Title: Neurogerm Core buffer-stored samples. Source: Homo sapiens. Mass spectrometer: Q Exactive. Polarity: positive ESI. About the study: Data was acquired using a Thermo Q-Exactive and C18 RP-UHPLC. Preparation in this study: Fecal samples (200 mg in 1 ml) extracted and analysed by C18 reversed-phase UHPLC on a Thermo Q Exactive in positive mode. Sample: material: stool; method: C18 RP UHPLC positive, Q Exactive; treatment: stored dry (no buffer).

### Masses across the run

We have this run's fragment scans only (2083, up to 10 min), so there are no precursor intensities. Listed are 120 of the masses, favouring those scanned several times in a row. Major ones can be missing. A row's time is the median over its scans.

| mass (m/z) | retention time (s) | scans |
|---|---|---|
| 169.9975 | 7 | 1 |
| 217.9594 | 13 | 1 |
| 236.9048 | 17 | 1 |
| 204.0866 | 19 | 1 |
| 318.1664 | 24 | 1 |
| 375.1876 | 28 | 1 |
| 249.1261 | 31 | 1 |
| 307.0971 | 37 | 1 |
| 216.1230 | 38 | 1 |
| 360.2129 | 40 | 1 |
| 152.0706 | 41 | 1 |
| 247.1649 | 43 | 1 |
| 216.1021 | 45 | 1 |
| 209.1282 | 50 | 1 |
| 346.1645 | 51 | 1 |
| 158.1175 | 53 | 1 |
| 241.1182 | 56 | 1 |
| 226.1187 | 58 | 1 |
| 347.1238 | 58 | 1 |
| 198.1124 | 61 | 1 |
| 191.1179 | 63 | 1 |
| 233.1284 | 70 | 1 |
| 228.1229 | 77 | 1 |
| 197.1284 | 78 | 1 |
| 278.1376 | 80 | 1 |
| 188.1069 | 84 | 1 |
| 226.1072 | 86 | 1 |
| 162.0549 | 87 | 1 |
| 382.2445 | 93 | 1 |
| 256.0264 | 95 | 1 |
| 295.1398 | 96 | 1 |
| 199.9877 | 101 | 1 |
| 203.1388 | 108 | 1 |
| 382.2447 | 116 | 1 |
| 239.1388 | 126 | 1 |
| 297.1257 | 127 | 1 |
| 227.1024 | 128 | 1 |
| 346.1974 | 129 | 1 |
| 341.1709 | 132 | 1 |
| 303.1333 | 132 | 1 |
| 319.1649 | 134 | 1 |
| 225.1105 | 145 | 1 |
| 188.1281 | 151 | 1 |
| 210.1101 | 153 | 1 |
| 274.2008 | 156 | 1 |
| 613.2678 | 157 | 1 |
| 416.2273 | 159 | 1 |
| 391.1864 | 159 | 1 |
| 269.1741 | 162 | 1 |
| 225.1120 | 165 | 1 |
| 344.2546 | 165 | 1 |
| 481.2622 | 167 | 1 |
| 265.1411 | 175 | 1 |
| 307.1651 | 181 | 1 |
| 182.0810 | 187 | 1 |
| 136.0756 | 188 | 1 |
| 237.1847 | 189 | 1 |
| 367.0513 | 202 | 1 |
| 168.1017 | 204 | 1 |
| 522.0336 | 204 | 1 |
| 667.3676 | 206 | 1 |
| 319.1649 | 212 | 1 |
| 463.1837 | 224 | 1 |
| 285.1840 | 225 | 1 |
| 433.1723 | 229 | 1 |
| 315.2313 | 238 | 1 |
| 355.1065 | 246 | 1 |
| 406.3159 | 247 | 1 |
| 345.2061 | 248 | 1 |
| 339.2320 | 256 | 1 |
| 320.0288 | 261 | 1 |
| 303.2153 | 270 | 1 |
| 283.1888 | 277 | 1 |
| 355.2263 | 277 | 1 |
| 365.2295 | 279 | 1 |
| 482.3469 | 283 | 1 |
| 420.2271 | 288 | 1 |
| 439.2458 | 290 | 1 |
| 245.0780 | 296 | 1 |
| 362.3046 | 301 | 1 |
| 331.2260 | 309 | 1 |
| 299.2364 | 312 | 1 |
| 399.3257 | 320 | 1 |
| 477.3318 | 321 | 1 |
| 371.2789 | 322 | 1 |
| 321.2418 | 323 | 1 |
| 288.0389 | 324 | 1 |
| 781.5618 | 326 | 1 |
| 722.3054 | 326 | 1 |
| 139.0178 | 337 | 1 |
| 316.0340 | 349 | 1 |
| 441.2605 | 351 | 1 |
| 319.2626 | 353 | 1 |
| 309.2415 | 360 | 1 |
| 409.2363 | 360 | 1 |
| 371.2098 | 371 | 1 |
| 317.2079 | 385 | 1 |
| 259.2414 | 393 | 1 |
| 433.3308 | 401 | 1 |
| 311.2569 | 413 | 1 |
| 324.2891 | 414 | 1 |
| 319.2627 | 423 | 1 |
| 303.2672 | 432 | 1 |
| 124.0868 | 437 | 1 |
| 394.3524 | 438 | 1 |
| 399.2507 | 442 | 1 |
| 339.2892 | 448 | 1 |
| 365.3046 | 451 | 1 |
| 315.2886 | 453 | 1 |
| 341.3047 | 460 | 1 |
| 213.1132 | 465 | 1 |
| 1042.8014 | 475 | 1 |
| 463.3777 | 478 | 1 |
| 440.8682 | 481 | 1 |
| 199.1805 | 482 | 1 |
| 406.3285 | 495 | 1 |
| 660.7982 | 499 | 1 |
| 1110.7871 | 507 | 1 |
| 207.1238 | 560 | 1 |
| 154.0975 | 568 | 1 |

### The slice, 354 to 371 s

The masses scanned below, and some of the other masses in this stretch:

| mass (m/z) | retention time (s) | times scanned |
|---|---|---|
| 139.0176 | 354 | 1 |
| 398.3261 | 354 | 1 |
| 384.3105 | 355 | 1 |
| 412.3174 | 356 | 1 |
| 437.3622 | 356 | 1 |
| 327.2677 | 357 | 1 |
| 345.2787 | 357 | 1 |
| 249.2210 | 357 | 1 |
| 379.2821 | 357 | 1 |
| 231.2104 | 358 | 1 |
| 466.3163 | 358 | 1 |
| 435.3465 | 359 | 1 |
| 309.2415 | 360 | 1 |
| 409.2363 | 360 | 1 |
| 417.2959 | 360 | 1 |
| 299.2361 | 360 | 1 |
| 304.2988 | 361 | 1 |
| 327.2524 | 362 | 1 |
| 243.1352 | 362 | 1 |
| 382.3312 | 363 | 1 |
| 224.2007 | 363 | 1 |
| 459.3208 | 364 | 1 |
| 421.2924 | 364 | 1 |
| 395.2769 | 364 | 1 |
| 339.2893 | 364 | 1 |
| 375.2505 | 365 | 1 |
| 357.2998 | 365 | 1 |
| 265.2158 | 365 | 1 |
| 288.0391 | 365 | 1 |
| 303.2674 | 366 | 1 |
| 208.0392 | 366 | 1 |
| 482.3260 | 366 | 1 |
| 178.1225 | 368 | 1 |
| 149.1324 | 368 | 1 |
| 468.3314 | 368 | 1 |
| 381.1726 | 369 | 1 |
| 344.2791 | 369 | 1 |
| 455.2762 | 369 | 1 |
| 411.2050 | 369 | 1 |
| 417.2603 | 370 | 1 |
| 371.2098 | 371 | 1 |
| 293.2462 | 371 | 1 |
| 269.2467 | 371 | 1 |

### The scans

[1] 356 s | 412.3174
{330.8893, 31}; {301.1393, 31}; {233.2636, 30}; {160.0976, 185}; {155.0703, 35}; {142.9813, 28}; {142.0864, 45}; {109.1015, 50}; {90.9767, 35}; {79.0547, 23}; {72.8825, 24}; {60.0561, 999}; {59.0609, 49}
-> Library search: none. Candidate ion formulas, none certain: C22H42N3O4+, score 0.16. By mass alone: 109.1015 C8H13+.

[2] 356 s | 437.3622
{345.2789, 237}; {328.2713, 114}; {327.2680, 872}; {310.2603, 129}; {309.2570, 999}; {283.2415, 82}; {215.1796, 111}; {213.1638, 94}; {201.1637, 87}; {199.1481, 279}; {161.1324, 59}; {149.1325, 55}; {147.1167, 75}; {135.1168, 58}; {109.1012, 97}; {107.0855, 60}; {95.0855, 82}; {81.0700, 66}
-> Likely formula C27H48O4 ([M+H]+, ion C27H49O4+). Much of the strong signal is not assigned to this ion.

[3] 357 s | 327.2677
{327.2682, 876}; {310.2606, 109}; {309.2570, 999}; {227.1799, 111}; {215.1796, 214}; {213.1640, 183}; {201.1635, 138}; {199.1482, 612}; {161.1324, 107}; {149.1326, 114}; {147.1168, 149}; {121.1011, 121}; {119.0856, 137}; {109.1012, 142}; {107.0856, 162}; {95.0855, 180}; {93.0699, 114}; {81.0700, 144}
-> Ion formula C23H35O+; adduct and structure open. Class: Steroids and steroid derivatives.
Peaks:
- m/z 81.0700 C6H9+
- m/z 93.0699 C7H9+
- m/z 95.0855 C7H11+
- m/z 107.0856 C8H11+
- m/z 109.1012 C8H13+
- m/z 119.0856 C9H11+
- m/z 121.1011 C9H13+
- m/z 147.1168 C11H15+
- m/z 149.1326 C11H17+
- m/z 161.1324 C12H17+
- m/z 199.1482 C15H19+
- m/z 201.1635 C15H21+
- m/z 213.1640 C16H21+
- m/z 215.1796 C16H23+
- m/z 227.1799 C17H23+
- m/z 309.2570 C23H33+ (H2O lost)
- m/z 327.2682 precursor

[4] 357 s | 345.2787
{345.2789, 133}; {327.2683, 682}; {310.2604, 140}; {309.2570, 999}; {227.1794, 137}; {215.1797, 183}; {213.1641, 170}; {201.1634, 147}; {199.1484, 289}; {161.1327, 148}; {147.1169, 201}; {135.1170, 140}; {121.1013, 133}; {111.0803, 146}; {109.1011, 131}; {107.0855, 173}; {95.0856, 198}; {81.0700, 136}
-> Ion formula C23H37O2+; adduct and structure open. Class: Steroids and steroid derivatives.
Peaks:
- m/z 81.0700 C6H9+
- m/z 95.0856 C7H11+
- m/z 107.0855 C8H11+
- m/z 109.1011 C8H13+
- m/z 111.0803 C7H11O+
- m/z 121.1013 C9H13+
- m/z 135.1170 C10H15+
- m/z 147.1169 C11H15+
- m/z 161.1327 C12H17+
- m/z 199.1484 C15H19+
- m/z 201.1634 C15H21+
- m/z 213.1641 C16H21+
- m/z 215.1797 C16H23+
- m/z 227.1794 C17H23+
- m/z 309.2570 C23H33+ (2 H2O lost)
- m/z 327.2683 C23H35O+ (H2O lost)
- m/z 345.2789 precursor

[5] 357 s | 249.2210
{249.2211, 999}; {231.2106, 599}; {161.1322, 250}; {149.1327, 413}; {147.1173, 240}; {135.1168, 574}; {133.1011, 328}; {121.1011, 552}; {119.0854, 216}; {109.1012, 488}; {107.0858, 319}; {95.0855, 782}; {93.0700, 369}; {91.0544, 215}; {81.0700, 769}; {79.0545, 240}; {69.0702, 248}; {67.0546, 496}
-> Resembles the [M+H]+ spectrum of 2,4,6-Tri-tert-butylphenol (CC(C)(C)c1cc(C(C)(C)C)c(O)c(C(C)(C)C)c1, m/z 263.2369); the precursor differs by -CH2. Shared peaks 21, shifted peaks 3. That gives C17H28O ([M+H]+). Most simply one CH2 fewer (demethylated form or lower homolog), position undetermined. The formula is firmer than the structure.
Peaks:
- m/z 67.0546 C5H7+
- m/z 69.0702 C5H9+
- m/z 79.0545 C6H7+
- m/z 81.0700 C6H9+
- m/z 91.0544 C7H7+
- m/z 93.0700 C7H9+
- m/z 95.0855 C7H11+
- m/z 107.0858 C8H11+
- m/z 109.1012 C8H13+
- m/z 119.0854 C9H11+
- m/z 121.1011 C9H13+
- m/z 133.1011 C10H13+
- m/z 135.1168 C10H15+
- m/z 147.1173 C11H15+
- m/z 149.1327 C11H17+
- m/z 161.1322 C12H17+ (C5H12O lost)
- m/z 231.2106 C17H27+ (H2O lost)
- m/z 249.2211 precursor

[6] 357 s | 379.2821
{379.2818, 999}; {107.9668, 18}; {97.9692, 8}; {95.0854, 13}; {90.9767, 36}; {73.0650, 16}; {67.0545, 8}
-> Tentative composition C21H40NaO4+. This ion alone may not settle the call.

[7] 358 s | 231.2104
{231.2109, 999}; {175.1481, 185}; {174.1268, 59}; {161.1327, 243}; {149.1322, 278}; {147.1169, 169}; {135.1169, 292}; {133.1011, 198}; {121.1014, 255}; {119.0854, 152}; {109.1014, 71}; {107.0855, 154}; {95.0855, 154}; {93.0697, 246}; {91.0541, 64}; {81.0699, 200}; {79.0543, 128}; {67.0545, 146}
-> Appears at about the same time as scan 5, and the two masses fit one molecule, C17H28O, as [M+H]+ there and [M+H-H2O]+ here. So this ion is probably C17H27+.
Peaks:
- m/z 67.0545 C5H7+
- m/z 79.0543 C6H7+
- m/z 81.0699 C6H9+
- m/z 91.0541 C7H7+
- m/z 93.0697 C7H9+
- m/z 95.0855 C7H11+
- m/z 107.0855 C8H11+
- m/z 109.1014 C8H13+
- m/z 119.0854 C9H11+
- m/z 121.1014 C9H13+
- m/z 133.1011 C10H13+ (C7H14 lost)
- m/z 135.1169 C10H15+ (C7H12 lost)
- m/z 147.1169 C11H15+ (C6H12 lost)
- m/z 149.1322 C11H17+ (C6H10 lost)
- m/z 161.1327 C12H17+ (C5H10 lost)
- m/z 175.1481 C13H19+ (C4H8 lost)
- m/z 231.2109 precursor

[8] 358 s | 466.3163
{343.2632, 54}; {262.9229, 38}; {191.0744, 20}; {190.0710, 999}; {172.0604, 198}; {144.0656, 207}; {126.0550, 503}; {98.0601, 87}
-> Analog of FA 19:2 amide of glutamic acid; mass difference +42.0106, +C2H2O. (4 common, 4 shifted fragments) So [M+H]+ of C26H43NO6. The formula is firmer than the structure.
Peaks:
- m/z 98.0601 C5H8NO+
- m/z 126.0550 C6H8NO2+
- m/z 144.0656 C6H10NO3+
- m/z 172.0604 C7H10NO4+
- m/z 190.0710 C7H12NO5+

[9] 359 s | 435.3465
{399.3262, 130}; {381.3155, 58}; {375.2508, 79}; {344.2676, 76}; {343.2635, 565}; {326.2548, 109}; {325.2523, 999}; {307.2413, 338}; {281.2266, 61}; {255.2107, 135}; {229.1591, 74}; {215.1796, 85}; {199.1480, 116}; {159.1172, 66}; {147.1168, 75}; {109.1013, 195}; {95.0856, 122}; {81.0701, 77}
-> Tentative composition C27H47O4+. Much of the strong signal is not assigned to this ion.

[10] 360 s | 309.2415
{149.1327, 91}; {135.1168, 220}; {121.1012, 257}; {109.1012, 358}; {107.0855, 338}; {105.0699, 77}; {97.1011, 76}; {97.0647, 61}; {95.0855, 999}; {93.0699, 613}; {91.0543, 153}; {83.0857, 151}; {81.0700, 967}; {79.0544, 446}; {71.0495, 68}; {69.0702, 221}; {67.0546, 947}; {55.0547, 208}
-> Ion formula C19H33O3+; adduct and structure open.
Peaks:
- m/z 55.0547 C4H7+
- m/z 67.0546 C5H7+
- m/z 69.0702 C5H9+
- m/z 71.0495 C4H7O+
- m/z 79.0544 C6H7+
- m/z 81.0700 C6H9+
- m/z 83.0857 C6H11+
- m/z 91.0543 C7H7+
- m/z 93.0699 C7H9+
- m/z 95.0855 C7H11+
- m/z 97.0647 C6H9O+
- m/z 97.1011 C7H13+
- m/z 105.0699 C8H9+
- m/z 107.0855 C8H11+
- m/z 109.1012 C8H13+
- m/z 121.1012 C9H13+
- m/z 135.1168 C10H15+
- m/z 149.1327 C11H17+

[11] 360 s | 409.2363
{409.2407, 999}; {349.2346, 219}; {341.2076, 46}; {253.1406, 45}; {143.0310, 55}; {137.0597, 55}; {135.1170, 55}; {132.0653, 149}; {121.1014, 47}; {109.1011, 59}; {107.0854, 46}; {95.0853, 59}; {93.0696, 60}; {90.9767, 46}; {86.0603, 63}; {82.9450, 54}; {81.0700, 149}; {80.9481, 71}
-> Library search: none. No formula scored well. By mass alone: 135.1170 C10H15+, 132.0653 C5H10NO3+, 121.1014 C9H13+, 109.1011 C8H13+, 107.0854 C8H11+, 95.0853 C7H11+, 93.0696 C7H9+, 86.0603 C4H8NO+, 81.0700 C6H9+.

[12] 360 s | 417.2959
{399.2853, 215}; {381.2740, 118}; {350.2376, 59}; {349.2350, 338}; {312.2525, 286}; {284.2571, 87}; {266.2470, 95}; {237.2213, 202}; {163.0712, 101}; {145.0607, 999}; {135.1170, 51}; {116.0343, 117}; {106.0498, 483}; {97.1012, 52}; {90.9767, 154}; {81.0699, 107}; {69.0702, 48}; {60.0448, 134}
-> Likely formula C21H40N2O6 ([M+H]+, ion C21H41N2O6+). Class: Carboxylic acids and derivatives.
Possible structures for C21H40N2O6 [M+H]+ (probability):
- CCCCCCCCCCCCCC(O)CC(=O)NCC(=O)NC(CO)C(=O)O (in silico): 0.15
- CC(C)CCCCCCCCCCC(O)CC(=O)NCC(=O)NC(CO)C(=O)O (in silico): 0.06
- other: 0.79
Peaks:
- m/z 60.0448 C2H6NO+
- m/z 69.0702 C5H9+
- m/z 81.0699 C6H9+
- m/z 97.1012 C7H13+
- m/z 106.0498 C3H8NO3+
- m/z 116.0343 C4H6NO3+
- m/z 135.1170 C10H15+
- m/z 145.0607 C5H9N2O3+
- m/z 163.0712 C5H11N2O4+
- m/z 237.2213 C16H29O+
- m/z 266.2470 C17H32NO+
- m/z 284.2571 C17H34NO2+
- m/z 312.2525 C18H34NO3+
- m/z 349.2350 C16H33N2O6+ (C5H8 lost)
- m/z 381.2740 C21H37N2O4+ (2 H2O lost)
- m/z 399.2853 C21H39N2O5+ (H2O lost)

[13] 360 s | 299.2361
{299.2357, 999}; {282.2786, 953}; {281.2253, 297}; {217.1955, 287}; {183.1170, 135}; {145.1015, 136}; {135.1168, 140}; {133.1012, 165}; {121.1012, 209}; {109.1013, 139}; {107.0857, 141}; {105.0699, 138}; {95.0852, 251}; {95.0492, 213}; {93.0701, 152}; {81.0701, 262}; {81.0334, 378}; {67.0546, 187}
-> Ion formula C21H31O+; adduct and structure open.
Peaks:
- m/z 67.0546 C5H7+
- m/z 81.0334 C5H5O+
- m/z 81.0701 C6H9+
- m/z 93.0701 C7H9+
- m/z 95.0492 C6H7O+
- m/z 95.0852 C7H11+
- m/z 105.0699 C8H9+
- m/z 107.0857 C8H11+
- m/z 109.1013 C8H13+
- m/z 121.1012 C9H13+
- m/z 133.1012 C10H13+
- m/z 135.1168 C10H15+
- m/z 145.1015 C11H13+
- m/z 183.1170 C14H15+
- m/z 217.1955 C16H25+ (C5H6O lost)
- m/z 281.2253 C21H29+ (H2O lost)
- m/z 299.2357 precursor

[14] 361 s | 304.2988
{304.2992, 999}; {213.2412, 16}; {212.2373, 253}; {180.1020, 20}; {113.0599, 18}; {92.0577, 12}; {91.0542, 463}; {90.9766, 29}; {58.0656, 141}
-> [M]+ of C21H38N; probably Benzododecinium, CCCCCCCCCCCC[N+](C)(C)Cc1ccccc1 or a near isomer. Class: Benzene and substituted derivatives.
Peaks:
- m/z 58.0656 C3H8N+
- m/z 91.0542 C7H7+
- m/z 212.2373 C14H30N+ (C7H8 lost)
- m/z 304.2992 precursor

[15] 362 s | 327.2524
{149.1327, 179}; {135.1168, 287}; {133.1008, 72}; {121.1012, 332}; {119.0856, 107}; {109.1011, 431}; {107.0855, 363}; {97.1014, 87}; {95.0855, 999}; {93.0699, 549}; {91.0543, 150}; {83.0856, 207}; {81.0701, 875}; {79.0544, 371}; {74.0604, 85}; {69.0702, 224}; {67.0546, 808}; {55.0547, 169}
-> Likely formula C19H34O4 ([M+H]+, ion C19H35O4+). Class: Fatty Acyls.
Peaks:
- m/z 55.0547 C4H7+
- m/z 67.0546 C5H7+
- m/z 69.0702 C5H9+
- m/z 79.0544 C6H7+
- m/z 81.0701 C6H9+
- m/z 83.0856 C6H11+
- m/z 91.0543 C7H7+
- m/z 93.0699 C7H9+
- m/z 95.0855 C7H11+
- m/z 97.1014 C7H13+
- m/z 107.0855 C8H11+
- m/z 109.1011 C8H13+
- m/z 119.0856 C9H11+
- m/z 121.1012 C9H13+
- m/z 133.1008 C10H13+
- m/z 135.1168 C10H15+
- m/z 149.1327 C11H17+

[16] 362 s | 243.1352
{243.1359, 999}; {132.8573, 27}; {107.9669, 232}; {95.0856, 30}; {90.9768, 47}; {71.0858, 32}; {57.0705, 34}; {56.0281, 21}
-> Ion formula C14H20NaO2+; adduct and structure open. This ion alone may not settle the call.

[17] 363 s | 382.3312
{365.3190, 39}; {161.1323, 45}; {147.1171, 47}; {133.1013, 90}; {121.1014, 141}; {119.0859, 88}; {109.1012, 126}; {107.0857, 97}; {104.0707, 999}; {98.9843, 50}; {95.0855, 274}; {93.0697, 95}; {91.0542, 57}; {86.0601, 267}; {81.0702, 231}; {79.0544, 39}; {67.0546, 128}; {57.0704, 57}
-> Tentatively the lipid FA 20:1 amide of alanine (C23H43NO3, [M+H]+).
Peaks:
- m/z 57.0704 C4H9+
- m/z 67.0546 C5H7+
- m/z 81.0702 C6H9+
- m/z 86.0601 C4H8NO+
- m/z 91.0542 C7H7+
- m/z 93.0697 C7H9+
- m/z 95.0855 C7H11+
- m/z 104.0707 C4H10NO2+
- m/z 107.0857 C8H11+
- m/z 109.1012 C8H13+
- m/z 119.0859 C9H11+
- m/z 121.1014 C9H13+
- m/z 133.1013 C10H13+
- m/z 147.1171 C11H15+
- m/z 161.1323 C12H17+

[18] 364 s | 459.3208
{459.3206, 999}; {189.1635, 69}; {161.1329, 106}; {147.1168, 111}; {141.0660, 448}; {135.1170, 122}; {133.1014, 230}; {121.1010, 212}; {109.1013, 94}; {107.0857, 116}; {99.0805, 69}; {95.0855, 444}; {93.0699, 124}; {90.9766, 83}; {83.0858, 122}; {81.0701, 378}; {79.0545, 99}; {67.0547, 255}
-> Tentative composition C27H43N2O4+.
Peaks:
- m/z 67.0547 C5H7+
- m/z 79.0545 C6H7+
- m/z 81.0701 C6H9+
- m/z 83.0858 C6H11+
- m/z 93.0699 C7H9+
- m/z 95.0855 C7H11+
- m/z 99.0805 C6H11O+
- m/z 107.0857 C8H11+
- m/z 109.1013 C8H13+
- m/z 121.1010 C9H13+
- m/z 133.1014 C10H13+
- m/z 135.1170 C10H15+
- m/z 141.0660 C6H9N2O2+
- m/z 147.1168 C11H15+
- m/z 161.1329 C12H17+
- m/z 189.1635 C14H21+
- m/z 459.3206 precursor

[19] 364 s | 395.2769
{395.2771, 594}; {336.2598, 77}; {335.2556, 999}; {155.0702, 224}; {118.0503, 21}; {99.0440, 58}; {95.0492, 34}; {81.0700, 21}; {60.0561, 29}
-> Likely formula C21H40O5 ([M+Na]+, ion C21H40NaO5+).
Peaks:
- m/z 99.0440 C5H7O2+
- m/z 155.0702 C8H11O3+
- m/z 335.2556 C19H36NaO3+ (C2H4O2 lost)
- m/z 395.2771 precursor

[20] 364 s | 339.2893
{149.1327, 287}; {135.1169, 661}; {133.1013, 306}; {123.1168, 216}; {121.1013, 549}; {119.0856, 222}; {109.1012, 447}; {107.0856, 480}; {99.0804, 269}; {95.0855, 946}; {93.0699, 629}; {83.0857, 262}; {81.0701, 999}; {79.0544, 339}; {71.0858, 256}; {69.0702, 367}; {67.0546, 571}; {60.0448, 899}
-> Ion formula C21H39O3+; adduct and structure open.
Peaks:
- m/z 67.0546 C5H7+
- m/z 69.0702 C5H9+
- m/z 71.0858 C5H11+
- m/z 79.0544 C6H7+
- m/z 81.0701 C6H9+
- m/z 83.0857 C6H11+
- m/z 93.0699 C7H9+
- m/z 95.0855 C7H11+
- m/z 99.0804 C6H11O+
- m/z 107.0856 C8H11+
- m/z 109.1012 C8H13+
- m/z 119.0856 C9H11+
- m/z 121.1013 C9H13+
- m/z 123.1168 C9H15+
- m/z 133.1013 C10H13+
- m/z 135.1169 C10H15+
- m/z 149.1327 C11H17+

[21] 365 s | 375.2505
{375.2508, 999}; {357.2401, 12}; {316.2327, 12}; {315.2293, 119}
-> Likely formula C21H36O4 ([M+Na]+, ion C21H36NaO4+).
Peaks:
- m/z 315.2293 C19H32NaO2+ (C2H4O2 lost)
- m/z 357.2401 C21H34NaO3+ (H2O lost)
- m/z 375.2508 precursor

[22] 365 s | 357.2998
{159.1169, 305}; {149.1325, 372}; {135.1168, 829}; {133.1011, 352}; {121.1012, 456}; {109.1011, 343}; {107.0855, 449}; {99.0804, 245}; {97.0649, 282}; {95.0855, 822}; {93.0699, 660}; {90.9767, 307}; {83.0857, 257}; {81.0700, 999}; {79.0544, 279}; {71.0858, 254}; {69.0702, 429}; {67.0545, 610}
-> [M+H]+ of MG 18:1, C21H40O4.
Peaks:
- m/z 67.0545 C5H7+
- m/z 69.0702 C5H9+
- m/z 71.0858 C5H11+
- m/z 79.0544 C6H7+
- m/z 81.0700 C6H9+
- m/z 83.0857 C6H11+
- m/z 93.0699 C7H9+
- m/z 95.0855 C7H11+
- m/z 97.0649 C6H9O+
- m/z 99.0804 C6H11O+
- m/z 107.0855 C8H11+
- m/z 109.1011 C8H13+
- m/z 121.1012 C9H13+
- m/z 133.1011 C10H13+
- m/z 135.1168 C10H15+
- m/z 149.1325 C11H17+
- m/z 159.1169 C12H15+

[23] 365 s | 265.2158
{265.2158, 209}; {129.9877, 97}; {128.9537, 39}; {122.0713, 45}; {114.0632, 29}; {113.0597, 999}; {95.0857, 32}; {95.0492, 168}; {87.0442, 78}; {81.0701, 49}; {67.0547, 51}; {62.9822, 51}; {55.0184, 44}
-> Tentative composition C17H29O2+. This spectrum alone may not be enough to confirm it.
Peaks:
- m/z 55.0184 C3H3O+
- m/z 67.0547 C5H7+
- m/z 81.0701 C6H9+
- m/z 87.0442 C4H7O2+
- m/z 95.0492 C6H7O+
- m/z 113.0597 C6H9O2+
- m/z 265.2158 precursor

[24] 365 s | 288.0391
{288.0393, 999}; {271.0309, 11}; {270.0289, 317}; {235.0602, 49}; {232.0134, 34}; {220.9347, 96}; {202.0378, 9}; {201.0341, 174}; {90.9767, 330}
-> Likely formula C13H9ClF3NO ([M+H]+, ion C13H10ClF3NO+).
Peaks:
- m/z 232.0134 C10H6ClF3N+ (C3H4O lost)
- m/z 235.0602 C13H8F3N+•
- m/z 270.0289 C13H8ClF3N+ (H2O lost)
- m/z 288.0393 precursor

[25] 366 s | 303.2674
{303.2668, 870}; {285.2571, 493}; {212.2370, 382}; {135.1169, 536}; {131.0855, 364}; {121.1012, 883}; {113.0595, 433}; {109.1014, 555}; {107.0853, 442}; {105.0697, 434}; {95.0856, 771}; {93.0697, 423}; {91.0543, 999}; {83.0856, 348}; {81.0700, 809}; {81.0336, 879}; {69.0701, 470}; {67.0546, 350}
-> Ion formula C21H35O+; adduct and structure open.
Possible structures for C21H34O [M+H]+ (probability):
- 2-[(8Z,11Z)-heptadeca-8,11-dienyl]furan, CCCCCC=CCC=CCCCCCCCc1ccco1: 0.11
- other: 0.89
Peaks:
- m/z 67.0546 C5H7+
- m/z 69.0701 C5H9+
- m/z 81.0336 C5H5O+
- m/z 81.0700 C6H9+
- m/z 83.0856 C6H11+
- m/z 91.0543 C7H7+
- m/z 93.0697 C7H9+
- m/z 95.0856 C7H11+
- m/z 105.0697 C8H9+
- m/z 107.0853 C8H11+
- m/z 109.1014 C8H13+
- m/z 121.1012 C9H13+
- m/z 131.0855 C10H11+
- m/z 135.1169 C10H15+
- m/z 285.2571 C21H33+ (H2O lost)
- m/z 303.2668 precursor

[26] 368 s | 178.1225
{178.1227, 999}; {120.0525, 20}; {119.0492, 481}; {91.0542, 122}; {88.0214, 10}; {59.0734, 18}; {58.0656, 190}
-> Ion formula C11H16NO+; adduct and structure open. Class: Benzene and substituted derivatives.
Possible structures for C11H16NO [M]+ (probability):
- (3-formylphenyl)methyl-trimethylazanium, C[N+](C)(C)Cc1cccc(C=O)c1: 0.34
- (2-formylphenyl)methyl-trimethylazanium, C[N+](C)(C)Cc1ccccc1C=O: 0.27
- trimethyl(phenacyl)azanium, C[N+](C)(C)CC(=O)c1ccccc1: 0.16
- (4-formylphenyl)methyl-trimethylazanium, C[N+](C)(C)Cc1ccc(C=O)cc1: 0.04
- other: 0.19
Peaks:
- m/z 58.0656 C3H8N+
- m/z 91.0542 C7H7+ (C4H9NO lost)
- m/z 119.0492 C8H7O+ (C3H9N lost)
- m/z 178.1227 precursor

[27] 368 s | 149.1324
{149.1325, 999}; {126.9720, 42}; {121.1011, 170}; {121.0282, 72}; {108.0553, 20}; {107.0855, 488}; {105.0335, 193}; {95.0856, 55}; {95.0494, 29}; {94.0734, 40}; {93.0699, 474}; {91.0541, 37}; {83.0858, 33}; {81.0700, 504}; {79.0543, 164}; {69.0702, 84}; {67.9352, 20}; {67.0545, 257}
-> Ion formula C11H17+; adduct and structure open. May be an in-source fragment.
Peaks:
- m/z 67.0545 C5H7+ (C6H10 lost)
- m/z 69.0702 C5H9+ (C6H8 lost)
- m/z 79.0543 C6H7+ (C5H10 lost)
- m/z 81.0700 C6H9+ (C5H8 lost)
- m/z 83.0858 C6H11+ (C5H6 lost)
- m/z 91.0541 C7H7+ (C4H10 lost)
- m/z 93.0699 C7H9+ (C4H8 lost)
- m/z 95.0856 C7H11+ (C4H6 lost)
- m/z 107.0855 C8H11+ (C3H6 lost)
- m/z 121.1011 C9H13+ (C2H4 lost)
- m/z 149.1325 precursor

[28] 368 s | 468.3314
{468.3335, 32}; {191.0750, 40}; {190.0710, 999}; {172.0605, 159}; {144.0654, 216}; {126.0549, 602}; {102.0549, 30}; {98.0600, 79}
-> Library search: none. No formula scored well. By mass alone: 144.0654 C6H10NO3+, 126.0549 C6H8NO2+, 98.0600 C5H8NO+.

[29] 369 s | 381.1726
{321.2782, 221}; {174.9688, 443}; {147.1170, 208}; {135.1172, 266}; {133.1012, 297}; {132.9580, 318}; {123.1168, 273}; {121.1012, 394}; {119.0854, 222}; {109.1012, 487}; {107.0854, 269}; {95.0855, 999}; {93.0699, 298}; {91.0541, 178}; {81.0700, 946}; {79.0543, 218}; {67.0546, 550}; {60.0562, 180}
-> Tentative composition C20H29O5S+.
Peaks:
- m/z 67.0546 C5H7+
- m/z 79.0543 C6H7+
- m/z 81.0700 C6H9+
- m/z 91.0541 C7H7+
- m/z 93.0699 C7H9+
- m/z 95.0855 C7H11+
- m/z 107.0854 C8H11+
- m/z 109.1012 C8H13+
- m/z 119.0854 C9H11+
- m/z 121.1012 C9H13+
- m/z 123.1168 C9H15+
- m/z 132.9580 C3HO4S+
- m/z 133.1012 C10H13+
- m/z 135.1172 C10H15+
- m/z 147.1170 C11H15+
- m/z 174.9688 C5H3O5S+

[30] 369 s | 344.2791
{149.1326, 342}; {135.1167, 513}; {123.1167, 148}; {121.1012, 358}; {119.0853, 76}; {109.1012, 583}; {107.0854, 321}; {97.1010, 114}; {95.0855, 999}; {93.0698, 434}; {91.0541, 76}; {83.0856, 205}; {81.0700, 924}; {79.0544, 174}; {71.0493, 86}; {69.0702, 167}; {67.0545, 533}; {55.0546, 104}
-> Likely formula C19H34O4 ([M+NH4]+, ion C19H38NO4+).
Peaks:
- m/z 55.0546 C4H7+
- m/z 67.0545 C5H7+
- m/z 69.0702 C5H9+
- m/z 71.0493 C4H7O+
- m/z 79.0544 C6H7+
- m/z 81.0700 C6H9+
- m/z 83.0856 C6H11+
- m/z 91.0541 C7H7+
- m/z 93.0698 C7H9+
- m/z 95.0855 C7H11+
- m/z 97.1010 C7H13+
- m/z 107.0854 C8H11+
- m/z 109.1012 C8H13+
- m/z 119.0853 C9H11+
- m/z 121.1012 C9H13+
- m/z 123.1167 C9H15+
- m/z 135.1167 C10H15+
- m/z 149.1326 C11H17+

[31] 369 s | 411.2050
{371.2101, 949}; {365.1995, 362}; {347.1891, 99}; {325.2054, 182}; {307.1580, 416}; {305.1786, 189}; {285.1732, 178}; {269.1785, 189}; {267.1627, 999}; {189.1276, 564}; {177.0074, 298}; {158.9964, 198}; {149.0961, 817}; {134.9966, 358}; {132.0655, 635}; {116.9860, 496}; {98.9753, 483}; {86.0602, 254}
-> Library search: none. Candidate ion formulas, none certain: C19H31N4O4S+, score 0.36. Precursor loses CH2O2 to 365.1995, C3H2O3 to 325.2054. By mass alone: 149.0961 C10H13O+, 132.0655 C5H10NO3+, 86.0602 C4H8NO+.

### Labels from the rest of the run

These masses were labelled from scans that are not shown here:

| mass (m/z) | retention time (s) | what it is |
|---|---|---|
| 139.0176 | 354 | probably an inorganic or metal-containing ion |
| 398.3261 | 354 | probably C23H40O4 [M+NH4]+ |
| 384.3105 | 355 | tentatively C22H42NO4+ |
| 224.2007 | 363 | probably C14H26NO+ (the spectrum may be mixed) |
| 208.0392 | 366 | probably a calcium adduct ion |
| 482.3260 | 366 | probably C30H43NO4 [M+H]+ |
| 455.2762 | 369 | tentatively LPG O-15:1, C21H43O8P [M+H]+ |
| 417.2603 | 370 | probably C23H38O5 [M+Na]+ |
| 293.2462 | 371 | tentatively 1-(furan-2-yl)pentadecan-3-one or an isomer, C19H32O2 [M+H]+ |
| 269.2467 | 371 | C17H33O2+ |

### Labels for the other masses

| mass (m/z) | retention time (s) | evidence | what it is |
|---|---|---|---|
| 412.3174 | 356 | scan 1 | unknown |
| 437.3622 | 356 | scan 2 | probably C27H48O4 [M+H]+ (the spectrum may be mixed) |
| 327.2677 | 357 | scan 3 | C23H35O+ |
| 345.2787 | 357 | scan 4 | C23H37O2+ |
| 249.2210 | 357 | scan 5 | probably C17H28O [M+H]+ |
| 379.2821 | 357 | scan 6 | tentatively C21H40NaO4+ |
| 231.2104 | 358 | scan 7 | C17H27+ |
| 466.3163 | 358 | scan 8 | probably C26H43NO6 [M+H]+ |
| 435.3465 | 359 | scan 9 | tentatively C27H47O4+ (the spectrum may be mixed) |
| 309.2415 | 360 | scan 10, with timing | probably [M+H-H2O]+ of the molecule that gives 327.2524 (C19H34O4) |
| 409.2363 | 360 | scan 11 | unknown |
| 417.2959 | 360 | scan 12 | probably C21H40N2O6 [M+H]+ |
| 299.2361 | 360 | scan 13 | C21H31O+ |
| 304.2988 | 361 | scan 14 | likely Benzododecinium or an isomer, C21H38N [M]+, usually a lab contaminant |
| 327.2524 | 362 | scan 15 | probably C19H34O4 [M+H]+ |
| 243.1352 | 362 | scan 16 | probably C14H20NaO2+ |
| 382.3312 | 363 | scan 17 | tentatively FA 20:1 amide of alanine, C23H43NO3 [M+H]+ |
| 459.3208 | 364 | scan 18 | tentatively C27H43N2O4+ |
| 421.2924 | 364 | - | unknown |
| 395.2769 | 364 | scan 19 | probably C21H40O5 [M+Na]+ |
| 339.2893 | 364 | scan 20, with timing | probably [M+H-H2O]+ of the molecule that gives 357.2998 (MG 18:1) |
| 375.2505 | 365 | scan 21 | probably C21H36O4 [M+Na]+ |
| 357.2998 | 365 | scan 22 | MG 18:1, C21H40O4 [M+H]+ |
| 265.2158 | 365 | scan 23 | tentatively C17H29O2+ |
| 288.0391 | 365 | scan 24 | probably C13H9ClF3NO [M+H]+ |
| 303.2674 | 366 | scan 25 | C21H35O+ |
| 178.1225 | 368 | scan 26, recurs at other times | C11H16NO+ (perhaps background, or a peak's tail) |
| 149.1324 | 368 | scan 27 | C11H17+ |
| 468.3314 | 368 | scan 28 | unknown |
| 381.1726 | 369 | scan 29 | tentatively C20H29O5S+ |
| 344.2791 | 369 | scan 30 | probably C19H34O4 [M+NH4]+ |
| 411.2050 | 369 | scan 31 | unknown |
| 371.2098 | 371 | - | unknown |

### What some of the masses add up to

- At 362 s, 2 masses probably come from one molecule, C19H34O4: 327.2524 [M+H]+ and 309.2415 [M+H-H2O]+.
- At 365 s, 2 masses probably come from one molecule, MG 18:1 (C21H40O4): 357.2998 [M+H]+ and 339.2893 [M+H-H2O]+.